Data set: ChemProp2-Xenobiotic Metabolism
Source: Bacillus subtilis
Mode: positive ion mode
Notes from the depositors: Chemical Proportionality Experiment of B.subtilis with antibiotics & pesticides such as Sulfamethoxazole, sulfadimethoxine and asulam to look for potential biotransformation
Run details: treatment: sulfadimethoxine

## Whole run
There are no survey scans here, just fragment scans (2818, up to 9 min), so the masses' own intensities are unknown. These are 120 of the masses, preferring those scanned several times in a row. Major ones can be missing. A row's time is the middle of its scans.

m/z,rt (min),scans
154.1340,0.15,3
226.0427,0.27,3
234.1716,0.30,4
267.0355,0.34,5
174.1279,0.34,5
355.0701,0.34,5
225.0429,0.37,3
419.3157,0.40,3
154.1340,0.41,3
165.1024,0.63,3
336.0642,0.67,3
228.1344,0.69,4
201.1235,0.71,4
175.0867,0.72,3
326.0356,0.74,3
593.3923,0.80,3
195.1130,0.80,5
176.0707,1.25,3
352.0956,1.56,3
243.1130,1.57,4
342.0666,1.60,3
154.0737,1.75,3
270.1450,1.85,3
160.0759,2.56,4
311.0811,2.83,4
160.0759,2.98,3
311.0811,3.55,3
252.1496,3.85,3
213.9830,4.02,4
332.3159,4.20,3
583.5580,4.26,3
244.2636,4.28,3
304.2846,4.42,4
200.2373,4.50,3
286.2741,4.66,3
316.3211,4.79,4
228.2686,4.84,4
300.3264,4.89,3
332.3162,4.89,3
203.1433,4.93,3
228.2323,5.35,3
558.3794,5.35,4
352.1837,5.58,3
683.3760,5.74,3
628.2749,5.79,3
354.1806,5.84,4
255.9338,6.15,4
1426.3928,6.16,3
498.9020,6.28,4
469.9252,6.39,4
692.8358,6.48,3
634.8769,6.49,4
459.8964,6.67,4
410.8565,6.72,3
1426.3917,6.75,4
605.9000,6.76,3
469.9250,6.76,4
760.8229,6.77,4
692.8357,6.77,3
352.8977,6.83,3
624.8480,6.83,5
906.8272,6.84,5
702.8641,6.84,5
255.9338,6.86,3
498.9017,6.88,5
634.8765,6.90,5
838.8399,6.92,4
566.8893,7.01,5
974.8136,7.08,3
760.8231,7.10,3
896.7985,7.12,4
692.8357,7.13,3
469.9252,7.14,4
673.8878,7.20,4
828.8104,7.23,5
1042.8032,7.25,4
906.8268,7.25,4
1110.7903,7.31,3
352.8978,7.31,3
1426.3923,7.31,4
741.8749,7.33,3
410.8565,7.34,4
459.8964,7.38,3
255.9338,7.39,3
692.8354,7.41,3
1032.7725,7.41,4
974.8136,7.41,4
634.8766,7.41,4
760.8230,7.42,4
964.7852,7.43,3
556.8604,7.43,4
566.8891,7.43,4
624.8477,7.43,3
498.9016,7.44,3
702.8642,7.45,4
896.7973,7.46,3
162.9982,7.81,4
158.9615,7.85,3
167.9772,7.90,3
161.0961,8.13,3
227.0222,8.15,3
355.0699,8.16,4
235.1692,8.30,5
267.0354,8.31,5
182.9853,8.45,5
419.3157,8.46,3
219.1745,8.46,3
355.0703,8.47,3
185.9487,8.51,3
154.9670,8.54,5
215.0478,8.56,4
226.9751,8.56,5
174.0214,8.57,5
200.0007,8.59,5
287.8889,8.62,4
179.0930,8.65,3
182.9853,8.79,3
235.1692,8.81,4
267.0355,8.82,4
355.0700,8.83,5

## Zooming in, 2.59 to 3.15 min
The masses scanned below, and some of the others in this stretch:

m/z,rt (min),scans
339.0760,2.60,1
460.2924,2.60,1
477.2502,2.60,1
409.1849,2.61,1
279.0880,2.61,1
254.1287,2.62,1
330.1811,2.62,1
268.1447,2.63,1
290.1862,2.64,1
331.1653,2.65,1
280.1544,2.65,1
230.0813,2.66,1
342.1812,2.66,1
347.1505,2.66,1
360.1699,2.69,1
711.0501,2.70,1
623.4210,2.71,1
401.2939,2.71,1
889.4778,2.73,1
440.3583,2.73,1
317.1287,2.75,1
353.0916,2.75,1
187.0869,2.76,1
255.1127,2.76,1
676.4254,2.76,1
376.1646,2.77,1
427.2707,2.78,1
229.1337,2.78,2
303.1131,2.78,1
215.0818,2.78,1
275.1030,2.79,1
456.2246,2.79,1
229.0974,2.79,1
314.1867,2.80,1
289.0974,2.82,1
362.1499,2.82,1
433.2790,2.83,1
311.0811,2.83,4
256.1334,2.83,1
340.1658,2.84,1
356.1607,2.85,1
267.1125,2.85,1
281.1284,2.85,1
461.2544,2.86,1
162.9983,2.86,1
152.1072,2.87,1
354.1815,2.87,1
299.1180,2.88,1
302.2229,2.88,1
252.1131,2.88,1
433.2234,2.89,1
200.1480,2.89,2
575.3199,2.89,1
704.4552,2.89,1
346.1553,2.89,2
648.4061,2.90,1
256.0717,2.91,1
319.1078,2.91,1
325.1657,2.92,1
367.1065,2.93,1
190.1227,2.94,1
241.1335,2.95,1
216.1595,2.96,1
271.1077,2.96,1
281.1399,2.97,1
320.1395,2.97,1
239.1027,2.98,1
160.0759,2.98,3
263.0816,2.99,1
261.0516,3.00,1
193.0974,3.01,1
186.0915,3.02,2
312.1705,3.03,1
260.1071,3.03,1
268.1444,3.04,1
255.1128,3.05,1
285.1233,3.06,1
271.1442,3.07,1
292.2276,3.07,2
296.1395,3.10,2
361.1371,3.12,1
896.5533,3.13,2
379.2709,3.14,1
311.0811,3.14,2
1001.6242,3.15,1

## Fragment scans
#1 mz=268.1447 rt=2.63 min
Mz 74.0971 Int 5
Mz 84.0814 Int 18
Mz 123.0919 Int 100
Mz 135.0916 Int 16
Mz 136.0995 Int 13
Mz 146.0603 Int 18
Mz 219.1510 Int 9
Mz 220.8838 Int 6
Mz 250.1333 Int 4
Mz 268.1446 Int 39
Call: Ion C16H18N3O+, likely [M+H]+ of C16H17N3O; structure open.
Annotated peaks: 74.0971: C4H12N+; 84.0814: C5H10N+; 123.0919: C7H11N2+; 135.0916: C8H11N2+; 136.0995: C8H12N2+•; 146.0603: C9H8NO+; 268.1446: precursor

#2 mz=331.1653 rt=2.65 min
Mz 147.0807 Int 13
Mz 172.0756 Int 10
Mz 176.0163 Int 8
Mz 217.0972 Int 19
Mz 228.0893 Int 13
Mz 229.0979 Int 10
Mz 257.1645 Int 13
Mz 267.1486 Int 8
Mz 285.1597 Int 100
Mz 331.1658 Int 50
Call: Ion formula C18H23N2O4+; adduct and structure open. Class: Carboxylic acids and derivatives.
Annotated peaks: 147.0807: C10H11O+; 172.0756: C11H10NO+; 217.0972: C12H13N2O2+; 228.0893: C13H12N2O2+•; 229.0979: C13H13N2O2+; 257.1645: C16H21N2O+; 285.1597: C17H21N2O2+; 331.1658: precursor

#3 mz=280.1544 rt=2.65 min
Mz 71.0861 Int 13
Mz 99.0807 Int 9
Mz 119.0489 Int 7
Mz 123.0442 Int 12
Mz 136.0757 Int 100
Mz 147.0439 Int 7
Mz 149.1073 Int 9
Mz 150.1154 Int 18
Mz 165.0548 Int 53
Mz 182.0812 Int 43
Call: Level 2: C15H21NO4 | [M+H]+ | CCCCCC(=O)NC(Cc1ccc(O)cc1)C(=O)O.
Annotated peaks: 71.0861: C5H11+ from *CCCCC; 99.0807: C6H11O+; 119.0489: C8H7O+; 123.0442: C7H7O2+; 136.0757: C8H10NO+ tyrosine immonium; 147.0439: C9H7O2+; 165.0548: C9H9O3+ from *C(Cc1ccc(O)cc1)C(=O)O; 182.0812: C9H12NO3+

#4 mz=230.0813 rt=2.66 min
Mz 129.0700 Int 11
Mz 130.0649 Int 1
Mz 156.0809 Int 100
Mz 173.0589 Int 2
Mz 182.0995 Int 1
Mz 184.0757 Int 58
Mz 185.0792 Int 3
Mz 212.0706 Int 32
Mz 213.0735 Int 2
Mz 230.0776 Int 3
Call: Best formula C13H11NO3 as [M+H]+; not identified further.
Annotated peaks: 129.0700: C10H9+; 156.0809: C11H10N+; 184.0757: C12H10NO+; 212.0706: C13H10NO2+

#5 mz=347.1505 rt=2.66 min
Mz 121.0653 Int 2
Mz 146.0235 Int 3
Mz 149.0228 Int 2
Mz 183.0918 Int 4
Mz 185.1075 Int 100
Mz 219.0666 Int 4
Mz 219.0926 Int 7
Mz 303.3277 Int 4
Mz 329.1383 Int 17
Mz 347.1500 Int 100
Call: Best ion formula, uncertain: C20H19N4O2+.
Annotated peaks: 185.1075: C12H13N2+; 219.0926: C15H11N2+; 347.1500: precursor

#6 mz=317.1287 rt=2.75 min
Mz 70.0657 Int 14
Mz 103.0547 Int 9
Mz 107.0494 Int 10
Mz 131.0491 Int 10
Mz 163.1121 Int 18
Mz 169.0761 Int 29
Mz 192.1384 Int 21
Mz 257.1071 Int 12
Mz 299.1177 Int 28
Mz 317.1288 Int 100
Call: Best ion formula, uncertain: C20H17N2O2+. A better scan would help confirm this.
Annotated peaks: 70.0657: C4H8N+; 103.0547: C8H7+; 107.0494: C7H7O+; 131.0491: C9H7O+; 169.0761: C11H9N2+; 257.1071: C18H13N2+; 299.1177: C20H15N2O+; 317.1288: precursor

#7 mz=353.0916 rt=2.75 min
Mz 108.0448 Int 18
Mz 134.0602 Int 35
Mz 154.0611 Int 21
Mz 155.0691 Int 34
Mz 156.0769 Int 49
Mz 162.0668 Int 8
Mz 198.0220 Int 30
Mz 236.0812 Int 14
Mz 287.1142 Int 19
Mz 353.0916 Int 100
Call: Tentative: N4-Acetylsulfadimethoxine (C14H16N4O5S, [M+H]+), COc1cc(OC)nc(NS(=O)(=O)c2ccc(NC(C)=O)cc2)n1, or a close isomer. Belongs to Benzene and substituted derivatives.
Annotated peaks: 108.0448: C6H6NO+; 134.0602: C8H8NO+; 154.0611: C6H8N3O2+; 155.0691: C6H9N3O2+•; 156.0769: C6H10N3O2+; 162.0668: C8H8N3O+; 198.0220: C8H8NO3S+; 287.1142: C14H15N4O3+; 353.0916: precursor

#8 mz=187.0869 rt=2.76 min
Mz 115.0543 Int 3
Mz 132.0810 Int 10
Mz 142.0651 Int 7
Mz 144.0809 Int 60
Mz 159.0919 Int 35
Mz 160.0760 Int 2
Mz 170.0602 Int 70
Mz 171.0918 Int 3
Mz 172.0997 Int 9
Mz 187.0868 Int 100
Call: Ion C11H11N2O+, likely [M+H]+ of C11H10N2O; structure open.
Structure candidates for C11H10N2O [M+H]+, most likely first: 3,9-dihydro-2H-pyrido[3,4-b]indol-1-ol, OC1=c2[nH]c3ccccc3c2=CCN1 (0.14); 1,2,4,9-tetrahydropyrido[3,4-b]indol-3-one, O=C1Cc2c([nH]c3ccccc23)CN1 (0.03); something else (0.83)
Annotated peaks: 132.0810: C9H10N+; 142.0651: C10H8N+; 144.0809: C10H10N+; 159.0919: C10H11N2+; 170.0602: C11H8NO+; 187.0868: precursor

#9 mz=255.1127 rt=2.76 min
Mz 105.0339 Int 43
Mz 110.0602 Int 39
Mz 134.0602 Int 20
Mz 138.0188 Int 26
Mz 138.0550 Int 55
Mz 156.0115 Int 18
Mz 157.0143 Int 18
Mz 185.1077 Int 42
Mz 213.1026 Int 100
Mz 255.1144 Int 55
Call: Best ion formula, uncertain: C15H15N2O2+.
Annotated peaks: 105.0339: C7H5O+; 110.0602: C6H8NO+; 134.0602: C8H8NO+; 138.0550: C7H8NO2+; 185.1077: C12H13N2+; 213.1026: C13H13N2O+; 255.1144: precursor

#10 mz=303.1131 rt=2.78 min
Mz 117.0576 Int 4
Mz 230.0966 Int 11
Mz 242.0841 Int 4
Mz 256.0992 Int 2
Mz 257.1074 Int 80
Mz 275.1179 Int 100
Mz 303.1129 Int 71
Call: Ion C19H15N2O2+, likely [M+H]+ of C19H14N2O2; structure open. Class: Harmala alkaloids.
Structure candidates for C19H14N2O2 [M+H]+, most likely first: 1-(2-methylphenyl)-9H-pyrido[3,4-b]indole-3-carboxylic acid, Cc1ccccc1-c1nc(C(=O)O)cc2c1[nH]c1ccccc12 (0.34); 1-(3-methylphenyl)-9H-pyrido[3,4-b]indole-3-carboxylic acid, Cc1cccc(-c2nc(C(=O)O)cc3c2[nH]c2ccccc23)c1 (0.18); 1-(4-methylphenyl)-9H-pyrido[3,4-b]indole-3-carboxylic acid, Cc1ccc(-c2nc(C(=O)O)cc3c2[nH]c2ccccc23)cc1 (0.15); 1-benzyl-9H-pyrido[3,4-b]indole-3-carboxylic acid, O=C(O)c1cc2c([nH]c3ccccc32)c(Cc2ccccc2)n1 (0.05); 6-methyl-4-phenyl-9H-pyrido[3,4-b]indole-3-carboxylic acid, Cc1ccc2[nH]c3cnc(C(=O)O)c(-c4ccccc4)c3c2c1 (0.03); something else (0.25)
Annotated peaks: 230.0966: C17H12N+; 257.1074: C18H13N2+; 275.1179: C18H15N2O+; 303.1129: precursor

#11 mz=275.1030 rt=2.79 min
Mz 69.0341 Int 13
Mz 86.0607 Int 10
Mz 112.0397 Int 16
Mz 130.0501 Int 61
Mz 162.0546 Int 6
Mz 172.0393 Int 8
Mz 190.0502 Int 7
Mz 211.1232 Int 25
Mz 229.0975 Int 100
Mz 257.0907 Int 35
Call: Ion C14H15N2O4+, likely [M+H]+ of C14H14N2O4; structure open.
Annotated peaks: 69.0341: C4H5O+; 86.0607: C4H8NO+; 112.0397: C5H6NO2+; 130.0501: C5H8NO3+; 162.0546: C9H8NO2+; 172.0393: C10H6NO2+; 190.0502: C10H8NO3+; 229.0975: C13H13N2O2+

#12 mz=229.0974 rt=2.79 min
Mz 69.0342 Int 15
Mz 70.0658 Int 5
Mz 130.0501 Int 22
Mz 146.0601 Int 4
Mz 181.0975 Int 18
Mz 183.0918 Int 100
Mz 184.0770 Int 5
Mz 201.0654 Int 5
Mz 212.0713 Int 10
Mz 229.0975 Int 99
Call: Ion formula C13H13N2O2+; adduct and structure open.
Annotated peaks: 69.0342: C4H5O+; 70.0658: C4H8N+; 146.0601: C9H8NO+; 183.0918: C12H11N2+; 184.0770: C12H10NO+; 201.0654: C11H9N2O2+; 212.0713: C13H10NO2+; 229.0975: precursor

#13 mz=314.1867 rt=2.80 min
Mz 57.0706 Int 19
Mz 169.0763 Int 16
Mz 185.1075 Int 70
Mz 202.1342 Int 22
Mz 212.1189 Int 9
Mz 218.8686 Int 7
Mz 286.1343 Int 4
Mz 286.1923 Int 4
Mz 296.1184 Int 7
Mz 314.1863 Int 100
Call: Ion formula C18H24N3O2+; adduct and structure open.
Annotated peaks: 57.0706: C4H9+; 169.0763: C11H9N2+; 185.1075: C12H13N2+; 202.1342: C12H16N3+; 212.1189: C13H14N3+; 286.1923: C17H24N3O+; 314.1863: precursor

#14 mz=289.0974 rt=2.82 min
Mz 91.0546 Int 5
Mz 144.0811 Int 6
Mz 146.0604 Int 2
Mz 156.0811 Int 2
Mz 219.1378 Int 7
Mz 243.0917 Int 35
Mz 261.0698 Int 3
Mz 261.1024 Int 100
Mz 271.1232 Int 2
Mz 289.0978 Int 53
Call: Ion C18H13N2O2+, likely [M+H]+ of C18H12N2O2; structure open.
Structure candidates for C18H12N2O2 [M+H]+, most likely first: 1-phenyl-9H-pyrido[3,4-b]indole-3-carboxylic acid, O=C(O)c1cc2c([nH]c3ccccc32)c(-c2ccccc2)n1 (0.51); something else (0.49)
Annotated peaks: 91.0546: C7H7+; 243.0917: C17H11N2+; 261.1024: C17H13N2O+; 289.0978: precursor

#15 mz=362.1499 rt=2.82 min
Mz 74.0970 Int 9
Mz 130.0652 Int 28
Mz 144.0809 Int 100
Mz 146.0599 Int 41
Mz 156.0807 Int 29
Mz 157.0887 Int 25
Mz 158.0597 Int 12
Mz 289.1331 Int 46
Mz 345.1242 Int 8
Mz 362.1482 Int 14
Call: Ion C21H20N3O3+, likely [M+H]+ of C21H19N3O3; structure open. Class: Harmala alkaloids.
Structure candidates for C21H19N3O3 [M+H]+, most likely first: Indole-3-acetyl-L-tryptophan, O=C(Cc1c[nH]c2ccccc12)NC(Cc1c[nH]c2ccccc12)C(=O)O (0.12); O=C(O)C1Cc2c([nH]c3ccccc23)C(Cc2c[nH]c3ccc(O)cc23)N1 (in silico) (0.08); O=C(O)C1Cc2c([nH]c3ccccc23)C(Cc2c(O)[nH]c3ccccc23)N1 (in silico) (0.03); something else (0.77)
Annotated peaks: 130.0652: C9H8N+; 144.0809: C10H10N+; 146.0599: C9H8NO+; 156.0807: C11H10N+; 157.0887: C11H11N+•; 158.0597: C10H8NO+; 289.1331: C19H17N2O+; 345.1242: C21H17N2O3+; 362.1482: precursor

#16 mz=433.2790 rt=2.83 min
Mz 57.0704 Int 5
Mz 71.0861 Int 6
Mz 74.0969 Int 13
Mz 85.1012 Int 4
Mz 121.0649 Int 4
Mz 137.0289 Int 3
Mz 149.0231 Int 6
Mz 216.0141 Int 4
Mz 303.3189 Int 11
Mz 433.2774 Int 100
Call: Best ion formula, uncertain: C20H42NaO8+. Another ion of the same compound would help confirm this.

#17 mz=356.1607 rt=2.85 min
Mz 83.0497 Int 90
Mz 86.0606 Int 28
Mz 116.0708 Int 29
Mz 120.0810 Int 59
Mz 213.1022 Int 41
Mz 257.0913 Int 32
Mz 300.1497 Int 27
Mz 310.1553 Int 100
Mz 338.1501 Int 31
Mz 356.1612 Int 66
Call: Ion formula C19H22N3O4+; adduct and structure open.
Annotated peaks: 83.0497: C5H7O+; 86.0606: C4H8NO+; 116.0708: C5H10NO2+; 120.0810: C8H10N+; 213.1022: C13H13N2O+; 310.1553: C18H20N3O2+; 338.1501: C19H20N3O3+; 356.1612: precursor

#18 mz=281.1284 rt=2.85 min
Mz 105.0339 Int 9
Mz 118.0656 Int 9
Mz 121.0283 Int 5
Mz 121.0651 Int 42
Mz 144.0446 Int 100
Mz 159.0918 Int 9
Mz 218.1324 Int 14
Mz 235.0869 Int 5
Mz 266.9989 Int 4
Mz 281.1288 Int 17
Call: Ion C17H17N2O2+, likely [M+H]+ of C17H16N2O2; structure open. Class: Indoles and derivatives.
Structure candidates for C17H16N2O2 [M+H]+, most likely first: N-[2-(4-hydroxyphenyl)ethyl]-1H-indole-2-carboxamide, O=C(NCCc1ccc(O)cc1)c1cc2ccccc2[nH]1 (0.42); N-[2-(4-hydroxyphenyl)ethyl]-1H-indole-3-carboxamide, O=C(NCCc1ccc(O)cc1)c1c[nH]c2ccccc12 (0.04); something else (0.54)
Annotated peaks: 105.0339: C7H5O+; 118.0656: C8H8N+; 121.0283: C7H5O2+; 121.0651: C8H9O+; 144.0446: C9H6NO+; 159.0918: C10H11N2+; 235.0869: C15H11N2O+; 281.1288: precursor

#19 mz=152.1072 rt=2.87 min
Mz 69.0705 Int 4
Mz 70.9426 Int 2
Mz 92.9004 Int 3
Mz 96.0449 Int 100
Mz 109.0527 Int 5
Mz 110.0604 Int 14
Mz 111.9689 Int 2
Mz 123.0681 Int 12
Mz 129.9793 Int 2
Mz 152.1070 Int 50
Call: Ion formula C9H14NO+; adduct and structure open.
Annotated peaks: 96.0449: C5H6NO+; 110.0604: C6H8NO+; 123.0681: C7H9NO+•; 152.1070: precursor

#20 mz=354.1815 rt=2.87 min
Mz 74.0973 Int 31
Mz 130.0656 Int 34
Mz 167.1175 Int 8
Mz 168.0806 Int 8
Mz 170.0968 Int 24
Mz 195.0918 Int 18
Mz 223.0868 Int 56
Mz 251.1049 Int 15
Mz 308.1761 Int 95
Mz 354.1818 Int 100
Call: Ion formula C20H24N3O3+; adduct and structure open. Class: Carboxylic acids and derivatives.
Annotated peaks: 74.0973: C4H12N+; 130.0656: C9H8N+; 167.1175: C9H15N2O+; 168.0806: C12H10N+; 170.0968: C12H12N+; 195.0918: C13H11N2+; 223.0868: C14H11N2O+; 251.1049: C15H13N3O+•; 308.1761: C19H22N3O+; 354.1818: precursor

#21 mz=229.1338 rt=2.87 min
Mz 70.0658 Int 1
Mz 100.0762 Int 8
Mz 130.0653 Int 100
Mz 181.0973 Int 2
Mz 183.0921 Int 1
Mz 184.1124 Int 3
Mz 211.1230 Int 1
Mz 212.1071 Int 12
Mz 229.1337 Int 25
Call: Ion formula C14H17N2O+; adduct and structure open. Class: Indoles and derivatives.
Annotated peaks: 100.0762: C5H10NO+; 130.0653: C9H8N+; 212.1071: C14H14NO+; 229.1337: precursor

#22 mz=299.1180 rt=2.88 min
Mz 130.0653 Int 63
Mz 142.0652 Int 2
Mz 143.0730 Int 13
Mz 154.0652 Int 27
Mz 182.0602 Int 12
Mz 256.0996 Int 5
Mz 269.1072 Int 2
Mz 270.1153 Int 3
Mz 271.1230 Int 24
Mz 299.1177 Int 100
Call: Best ion formula, uncertain: C20H15N2O+.
Annotated peaks: 130.0653: C9H8N+; 143.0730: C10H9N+•; 154.0652: C11H8N+; 182.0602: C12H8NO+; 271.1230: C19H15N2+; 299.1177: precursor

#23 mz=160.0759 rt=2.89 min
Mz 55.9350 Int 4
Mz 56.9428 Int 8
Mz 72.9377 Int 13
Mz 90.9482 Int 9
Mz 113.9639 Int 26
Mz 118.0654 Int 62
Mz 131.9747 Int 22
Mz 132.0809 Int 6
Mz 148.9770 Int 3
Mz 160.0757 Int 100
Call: Ion C10H10NO+, likely [M+H]+ of C10H9NO; structure open.

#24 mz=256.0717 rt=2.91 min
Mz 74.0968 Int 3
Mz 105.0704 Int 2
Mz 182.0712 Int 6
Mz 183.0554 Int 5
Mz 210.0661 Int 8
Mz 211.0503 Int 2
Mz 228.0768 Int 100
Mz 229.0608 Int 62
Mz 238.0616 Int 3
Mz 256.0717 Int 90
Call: Ion C13H10N3O3+, likely [M+H]+ of C13H9N3O3; structure open.
Structure candidates for C13H9N3O3 [M+H]+, most likely first: 1-carbamoyl-9H-pyrido[3,4-b]indole-3-carboxylic acid, NC(=O)c1nc(C(=O)O)cc2c1[nH]c1ccccc12 (0.48); something else (0.52)
Annotated peaks: 182.0712: C11H8N3+; 183.0554: C11H7N2O+; 210.0661: C12H8N3O+; 228.0768: C12H10N3O2+; 229.0608: C12H9N2O3+; 256.0717: precursor

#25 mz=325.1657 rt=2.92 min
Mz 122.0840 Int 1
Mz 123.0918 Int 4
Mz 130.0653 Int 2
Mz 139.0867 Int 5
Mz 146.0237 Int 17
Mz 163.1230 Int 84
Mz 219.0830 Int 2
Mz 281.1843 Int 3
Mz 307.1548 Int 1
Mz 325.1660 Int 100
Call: Ion formula C18H21N4O2+; adduct and structure open.
Annotated peaks: 123.0918: C7H11N2+; 139.0867: C7H11N2O+; 163.1230: C10H15N2+; 325.1660: precursor

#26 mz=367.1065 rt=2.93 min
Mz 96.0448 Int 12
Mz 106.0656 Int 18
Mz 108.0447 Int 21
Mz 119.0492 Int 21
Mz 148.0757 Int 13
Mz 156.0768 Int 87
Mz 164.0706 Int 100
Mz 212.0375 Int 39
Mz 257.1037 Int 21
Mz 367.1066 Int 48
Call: Low-mass fragments fit 156.0768 C6H10N3O2+, 108.0447 C6H6NO+, 106.0656 C7H8N+, 96.0448 C5H6NO+. No formula scored well. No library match.

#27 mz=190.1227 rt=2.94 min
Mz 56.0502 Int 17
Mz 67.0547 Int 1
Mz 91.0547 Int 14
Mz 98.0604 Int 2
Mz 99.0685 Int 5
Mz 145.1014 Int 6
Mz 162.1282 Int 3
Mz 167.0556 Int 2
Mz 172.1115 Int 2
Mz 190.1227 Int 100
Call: Ion formula C12H16NO+; adduct and structure open.
Annotated peaks: 56.0502: C3H6N+; 67.0547: C5H7+; 91.0547: C7H7+; 98.0604: C5H8NO+; 145.1014: C11H13+; 162.1282: C11H16N+; 172.1115: C12H14N+; 190.1227: precursor

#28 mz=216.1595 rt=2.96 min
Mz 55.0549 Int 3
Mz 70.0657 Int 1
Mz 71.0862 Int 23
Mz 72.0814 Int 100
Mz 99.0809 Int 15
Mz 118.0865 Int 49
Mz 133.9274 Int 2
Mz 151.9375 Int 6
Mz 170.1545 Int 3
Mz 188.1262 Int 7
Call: Ion C11H22NO3+, likely [M+H]+ of C11H21NO3; structure open. Class: Carboxylic acids and derivatives.
Annotated peaks: 71.0862: C5H11+; 72.0814: C4H10N+; 99.0809: C6H11O+; 118.0865: C5H12NO2+

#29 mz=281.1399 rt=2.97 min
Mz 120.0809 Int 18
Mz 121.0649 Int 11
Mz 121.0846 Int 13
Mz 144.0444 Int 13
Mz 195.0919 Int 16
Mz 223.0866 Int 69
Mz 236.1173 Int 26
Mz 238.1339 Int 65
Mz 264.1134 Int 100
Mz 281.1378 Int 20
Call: Ion C16H17N4O+, likely [M+H]+ of C16H16N4O; structure open.
Annotated peaks: 120.0809: C8H10N+; 121.0649: C8H9O+; 144.0444: C9H6NO+; 195.0919: C13H11N2+; 223.0866: C14H11N2O+; 238.1339: C15H16N3+; 264.1134: C16H14N3O+; 281.1378: precursor

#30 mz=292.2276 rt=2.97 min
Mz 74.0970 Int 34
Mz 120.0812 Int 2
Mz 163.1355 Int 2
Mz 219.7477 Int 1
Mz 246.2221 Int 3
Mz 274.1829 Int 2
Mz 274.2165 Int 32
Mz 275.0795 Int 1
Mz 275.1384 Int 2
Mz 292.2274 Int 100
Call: Ion formula C18H30NO2+; adduct and structure open.
Annotated peaks: 74.0970: C4H12N+; 120.0812: C8H10N+; 246.2221: C17H28N+; 274.2165: C18H28NO+; 292.2274: precursor

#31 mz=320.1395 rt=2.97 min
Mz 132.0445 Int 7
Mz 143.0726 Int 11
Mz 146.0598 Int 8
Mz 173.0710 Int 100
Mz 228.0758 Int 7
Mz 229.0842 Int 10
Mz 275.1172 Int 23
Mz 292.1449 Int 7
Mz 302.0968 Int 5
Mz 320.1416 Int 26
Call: Ion formula C19H18N3O2+; adduct and structure open.
Annotated peaks: 132.0445: C8H6NO+; 143.0726: C10H9N+•; 146.0598: C9H8NO+; 173.0710: C10H9N2O+; 292.1449: C18H18N3O+; 320.1416: precursor

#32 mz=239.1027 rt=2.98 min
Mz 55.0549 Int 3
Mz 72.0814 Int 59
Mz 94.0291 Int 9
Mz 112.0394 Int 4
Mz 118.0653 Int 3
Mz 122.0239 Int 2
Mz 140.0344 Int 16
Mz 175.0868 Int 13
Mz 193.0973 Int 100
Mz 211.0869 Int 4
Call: Ion C11H15N2O4+, likely [M+H]+ of C11H14N2O4; structure open. Class: Carboxylic acids and derivatives.
Structure candidates for C11H14N2O4 [M+H]+, most likely first: CC(C)C(NC(=O)c1cccc(=O)[nH]1)C(=O)O (0.08); CC(C)C(NC(=O)c1ccc[nH]c1=O)C(=O)O (0.05); something else (0.87)
Annotated peaks: 72.0814: C4H10N+; 94.0291: C5H4NO+; 112.0394: C5H6NO2+; 140.0344: C6H6NO3+; 175.0868: C10H11N2O+; 193.0973: C10H13N2O2+

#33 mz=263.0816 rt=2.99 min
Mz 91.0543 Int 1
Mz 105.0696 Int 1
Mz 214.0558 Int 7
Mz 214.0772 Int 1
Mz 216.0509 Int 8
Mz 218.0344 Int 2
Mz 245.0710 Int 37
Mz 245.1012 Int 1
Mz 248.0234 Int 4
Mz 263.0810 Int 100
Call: Ion C16H11N2O2+, likely [M+H]+ of C16H10N2O2; structure open.
Structure candidates for C16H10N2O2 [M+H]+, most likely first: 5,12-dihydroquinolino[4,3-b]quinoline-6,7-dione, O=c1[nH]c2ccccc2c2[nH]c3ccccc3c(=O)c12 (0.20); 5,8-dihydroquinolino[3,4-c]quinoline-6,7-dione, O=c1[nH]c2ccccc2c2c1c(=O)[nH]c1ccccc12 (0.13); 6,12-dihydroquinolino[4,3-c]quinoline-5,11-dione, O=c1[nH]c2ccccc2c2c(=O)[nH]c3ccccc3c12 (0.04); something else (0.63)
Annotated peaks: 245.0710: C16H9N2O+; 263.0810: precursor

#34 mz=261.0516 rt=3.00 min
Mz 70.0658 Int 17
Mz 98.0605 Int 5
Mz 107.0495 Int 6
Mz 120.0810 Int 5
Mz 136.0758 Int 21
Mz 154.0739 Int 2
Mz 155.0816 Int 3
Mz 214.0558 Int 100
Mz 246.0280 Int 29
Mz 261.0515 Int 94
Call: Formula candidates: C13H13N2S2+, score 0.54. Top candidate: [M+H]+ of C13H12N2S2. If C13H13N2S2+: fragments: 120.0810 C8H10N+, 70.0658 C4H8N+. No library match.

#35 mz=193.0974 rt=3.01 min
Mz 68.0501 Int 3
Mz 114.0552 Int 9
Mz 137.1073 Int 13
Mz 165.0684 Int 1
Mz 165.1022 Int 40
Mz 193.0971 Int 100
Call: Ion formula C10H13N2O2+; adduct and structure open.
Structure candidates for C10H12N2O2 [M+H]+, most likely first: O=C1C2CCCN2C(=O)C2=CCCN12 (in silico) (0.11); something else (0.89)
Annotated peaks: 68.0501: C4H6N+; 114.0552: C5H8NO2+; 137.1073: C8H13N2+; 165.1022: C9H13N2O+; 193.0971: precursor

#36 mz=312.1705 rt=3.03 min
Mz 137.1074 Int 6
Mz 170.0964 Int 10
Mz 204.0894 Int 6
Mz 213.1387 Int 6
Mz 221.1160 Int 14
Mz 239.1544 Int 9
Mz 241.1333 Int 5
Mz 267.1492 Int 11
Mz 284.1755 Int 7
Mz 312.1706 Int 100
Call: Ion formula C18H22N3O2+; adduct and structure open.
Annotated peaks: 137.1074: C8H13N2+; 170.0964: C12H12N+; 204.0894: C11H12N2O2+•; 213.1387: C14H17N2+; 221.1160: C11H15N3O2+•; 239.1544: C16H19N2+; 241.1333: C15H17N2O+; 267.1492: C17H19N2O+; 284.1755: C17H22N3O+; 312.1706: precursor

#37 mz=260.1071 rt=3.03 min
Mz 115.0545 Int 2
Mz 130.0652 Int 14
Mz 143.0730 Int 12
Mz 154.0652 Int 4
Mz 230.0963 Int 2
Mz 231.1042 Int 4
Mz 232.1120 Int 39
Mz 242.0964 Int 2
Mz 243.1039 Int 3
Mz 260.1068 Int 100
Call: Ion C18H14NO+, likely [M+H]+ of C18H13NO; structure open.
Annotated peaks: 115.0545: C9H7+; 130.0652: C9H8N+; 143.0730: C10H9N+•; 154.0652: C11H8N+; 230.0963: C17H12N+; 232.1120: C17H14N+; 242.0964: C18H12N+; 260.1068: precursor

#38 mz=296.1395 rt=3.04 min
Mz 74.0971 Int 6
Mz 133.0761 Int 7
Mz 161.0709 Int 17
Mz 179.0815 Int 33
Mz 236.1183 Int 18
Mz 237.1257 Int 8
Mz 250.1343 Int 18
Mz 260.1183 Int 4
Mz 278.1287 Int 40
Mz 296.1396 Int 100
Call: Ion C17H18N3O2+, likely [M+H]+ of C17H17N3O2; structure open.
Annotated peaks: 133.0761: C8H9N2+; 161.0709: C9H9N2O+; 179.0815: C9H11N2O2+; 236.1183: C15H14N3+; 237.1257: C15H15N3+•; 250.1343: C16H16N3+; 260.1183: C17H14N3+; 278.1287: C17H16N3O+; 296.1396: precursor

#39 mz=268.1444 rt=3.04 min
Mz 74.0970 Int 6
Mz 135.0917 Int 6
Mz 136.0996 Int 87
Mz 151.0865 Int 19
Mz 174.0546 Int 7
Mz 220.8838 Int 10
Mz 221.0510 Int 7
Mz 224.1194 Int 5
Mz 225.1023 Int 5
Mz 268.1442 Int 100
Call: Ion formula C16H18N3O+; adduct and structure open.
Annotated peaks: 74.0970: C4H12N+; 135.0917: C8H11N2+; 136.0996: C8H12N2+•; 151.0865: C8H11N2O+; 224.1194: C14H14N3+; 225.1023: C14H13N2O+; 268.1442: precursor

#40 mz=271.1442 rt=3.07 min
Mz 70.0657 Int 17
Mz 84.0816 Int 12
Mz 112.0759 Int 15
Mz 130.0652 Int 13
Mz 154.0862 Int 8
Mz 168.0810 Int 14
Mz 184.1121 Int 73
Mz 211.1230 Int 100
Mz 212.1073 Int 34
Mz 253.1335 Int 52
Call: Ion C16H19N2O2+, likely [M+H]+ of C16H18N2O2; structure open. Class: Indoles and derivatives.
Annotated peaks: 70.0657: C4H8N+; 84.0816: C5H10N+; 112.0759: C6H10NO+; 130.0652: C9H8N+; 154.0862: C8H12NO2+; 168.0810: C12H10N+; 184.1121: C13H14N+; 211.1230: C14H15N2+; 212.1073: C14H14NO+; 253.1335: C16H17N2O+

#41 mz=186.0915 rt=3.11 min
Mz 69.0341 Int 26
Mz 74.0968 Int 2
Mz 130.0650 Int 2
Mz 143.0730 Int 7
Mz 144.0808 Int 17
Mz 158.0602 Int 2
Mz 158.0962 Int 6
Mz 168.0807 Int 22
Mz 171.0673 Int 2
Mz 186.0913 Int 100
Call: Ion C12H12NO+, likely [M+H]+ of C12H11NO; structure open.
Structure candidates for C12H11NO [M+H]+, most likely first: N-(2-ethynylphenyl)but-2-enamide, C#Cc1ccccc1NC(=O)C=CC (0.05); 1-(1H-indol-3-yl)but-2-en-1-one, CC=CC(=O)c1c[nH]c2ccccc12 (0.05); something else (0.90)
Annotated peaks: 69.0341: C4H5O+; 130.0650: C9H8N+; 143.0730: C10H9N+•; 144.0808: C10H10N+; 158.0602: C10H8NO+; 158.0962: C11H12N+; 168.0807: C12H10N+; 186.0913: precursor

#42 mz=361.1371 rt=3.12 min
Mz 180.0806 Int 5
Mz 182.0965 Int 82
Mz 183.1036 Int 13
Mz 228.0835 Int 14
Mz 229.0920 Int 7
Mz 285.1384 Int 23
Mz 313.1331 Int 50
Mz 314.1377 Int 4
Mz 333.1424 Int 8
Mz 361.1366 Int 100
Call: Best ion formula, uncertain: C22H21N2OS+.
Annotated peaks: 180.0806: C13H10N+; 182.0965: C13H12N+; 285.1384: C20H17N2+; 333.1424: C21H21N2S+; 361.1366: precursor

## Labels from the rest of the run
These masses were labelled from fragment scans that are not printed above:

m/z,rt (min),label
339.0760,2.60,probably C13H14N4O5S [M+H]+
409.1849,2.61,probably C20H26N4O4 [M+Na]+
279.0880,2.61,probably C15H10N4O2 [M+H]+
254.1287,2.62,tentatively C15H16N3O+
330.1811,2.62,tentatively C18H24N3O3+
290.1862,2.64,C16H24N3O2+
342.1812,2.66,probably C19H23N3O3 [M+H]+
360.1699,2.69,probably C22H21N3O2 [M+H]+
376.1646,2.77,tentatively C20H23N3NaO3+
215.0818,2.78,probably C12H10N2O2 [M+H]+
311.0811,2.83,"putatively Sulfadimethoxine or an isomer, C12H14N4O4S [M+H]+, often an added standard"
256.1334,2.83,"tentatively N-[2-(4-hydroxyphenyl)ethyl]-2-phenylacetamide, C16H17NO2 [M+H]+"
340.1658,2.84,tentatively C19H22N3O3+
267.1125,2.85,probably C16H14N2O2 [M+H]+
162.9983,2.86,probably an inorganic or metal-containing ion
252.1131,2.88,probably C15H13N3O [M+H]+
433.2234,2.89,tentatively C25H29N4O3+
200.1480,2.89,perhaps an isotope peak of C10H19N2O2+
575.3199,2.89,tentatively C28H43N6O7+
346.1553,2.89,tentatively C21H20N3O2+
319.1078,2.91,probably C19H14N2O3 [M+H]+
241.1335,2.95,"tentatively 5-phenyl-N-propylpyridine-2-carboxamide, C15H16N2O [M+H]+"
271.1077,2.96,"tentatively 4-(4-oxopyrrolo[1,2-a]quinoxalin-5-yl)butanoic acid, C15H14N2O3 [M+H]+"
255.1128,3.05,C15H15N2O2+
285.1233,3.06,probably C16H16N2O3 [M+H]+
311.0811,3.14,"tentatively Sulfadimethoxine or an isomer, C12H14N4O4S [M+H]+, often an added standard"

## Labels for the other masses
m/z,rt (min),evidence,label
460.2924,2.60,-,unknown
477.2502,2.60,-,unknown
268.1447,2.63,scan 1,probably C16H17N3O [M+H]+
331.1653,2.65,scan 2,C18H23N2O4+
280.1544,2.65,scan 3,"putatively CCCCCC(=O)NC(Cc1ccc(O)cc1)C(=O)O, C15H21NO4 [M+H]+"
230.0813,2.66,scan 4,probably C13H11NO3 [M+H]+
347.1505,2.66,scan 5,tentatively C20H19N4O2+
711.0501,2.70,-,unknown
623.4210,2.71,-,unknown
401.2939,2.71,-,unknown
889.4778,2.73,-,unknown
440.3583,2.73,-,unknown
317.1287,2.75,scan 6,tentatively C20H17N2O2+
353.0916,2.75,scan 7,"tentatively N4-Acetylsulfadimethoxine or an isomer, C14H16N4O5S [M+H]+"
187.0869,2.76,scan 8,probably C11H10N2O [M+H]+
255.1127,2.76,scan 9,tentatively C15H15N2O2+
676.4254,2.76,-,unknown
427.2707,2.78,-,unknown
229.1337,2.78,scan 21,C14H17N2O+
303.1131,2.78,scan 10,probably C19H14N2O2 [M+H]+
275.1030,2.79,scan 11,probably C14H14N2O4 [M+H]+
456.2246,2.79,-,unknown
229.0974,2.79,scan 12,C13H13N2O2+
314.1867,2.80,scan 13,C18H24N3O2+
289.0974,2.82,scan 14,probably C18H12N2O2 [M+H]+
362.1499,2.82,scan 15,probably C21H19N3O3 [M+H]+
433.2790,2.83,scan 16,tentatively C20H42NaO8+
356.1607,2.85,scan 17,C19H22N3O4+
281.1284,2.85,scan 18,probably C17H16N2O2 [M+H]+
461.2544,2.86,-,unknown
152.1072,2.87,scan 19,C9H14NO+
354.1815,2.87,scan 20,C20H24N3O3+
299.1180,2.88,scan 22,tentatively C20H15N2O+
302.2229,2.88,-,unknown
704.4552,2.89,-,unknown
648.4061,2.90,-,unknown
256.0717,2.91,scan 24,probably C13H9N3O3 [M+H]+
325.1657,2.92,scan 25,C18H21N4O2+
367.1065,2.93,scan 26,unknown
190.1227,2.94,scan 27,C12H16NO+
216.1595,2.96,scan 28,probably C11H21NO3 [M+H]+
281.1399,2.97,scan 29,probably C16H16N4O [M+H]+
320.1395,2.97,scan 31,C19H18N3O2+
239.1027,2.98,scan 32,probably C11H14N2O4 [M+H]+
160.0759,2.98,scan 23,probably C10H9NO [M+H]+
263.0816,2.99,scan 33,probably C16H10N2O2 [M+H]+
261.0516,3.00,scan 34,unknown
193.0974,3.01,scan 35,C10H13N2O2+
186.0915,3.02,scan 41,probably C12H11NO [M+H]+
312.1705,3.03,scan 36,C18H22N3O2+
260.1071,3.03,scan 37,probably C18H13NO [M+H]+
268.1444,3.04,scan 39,C16H18N3O+
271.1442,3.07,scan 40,probably C16H18N2O2 [M+H]+
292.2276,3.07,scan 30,C18H30NO2+
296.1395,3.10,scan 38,probably C17H17N3O2 [M+H]+
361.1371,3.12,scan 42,tentatively C22H21N2OS+
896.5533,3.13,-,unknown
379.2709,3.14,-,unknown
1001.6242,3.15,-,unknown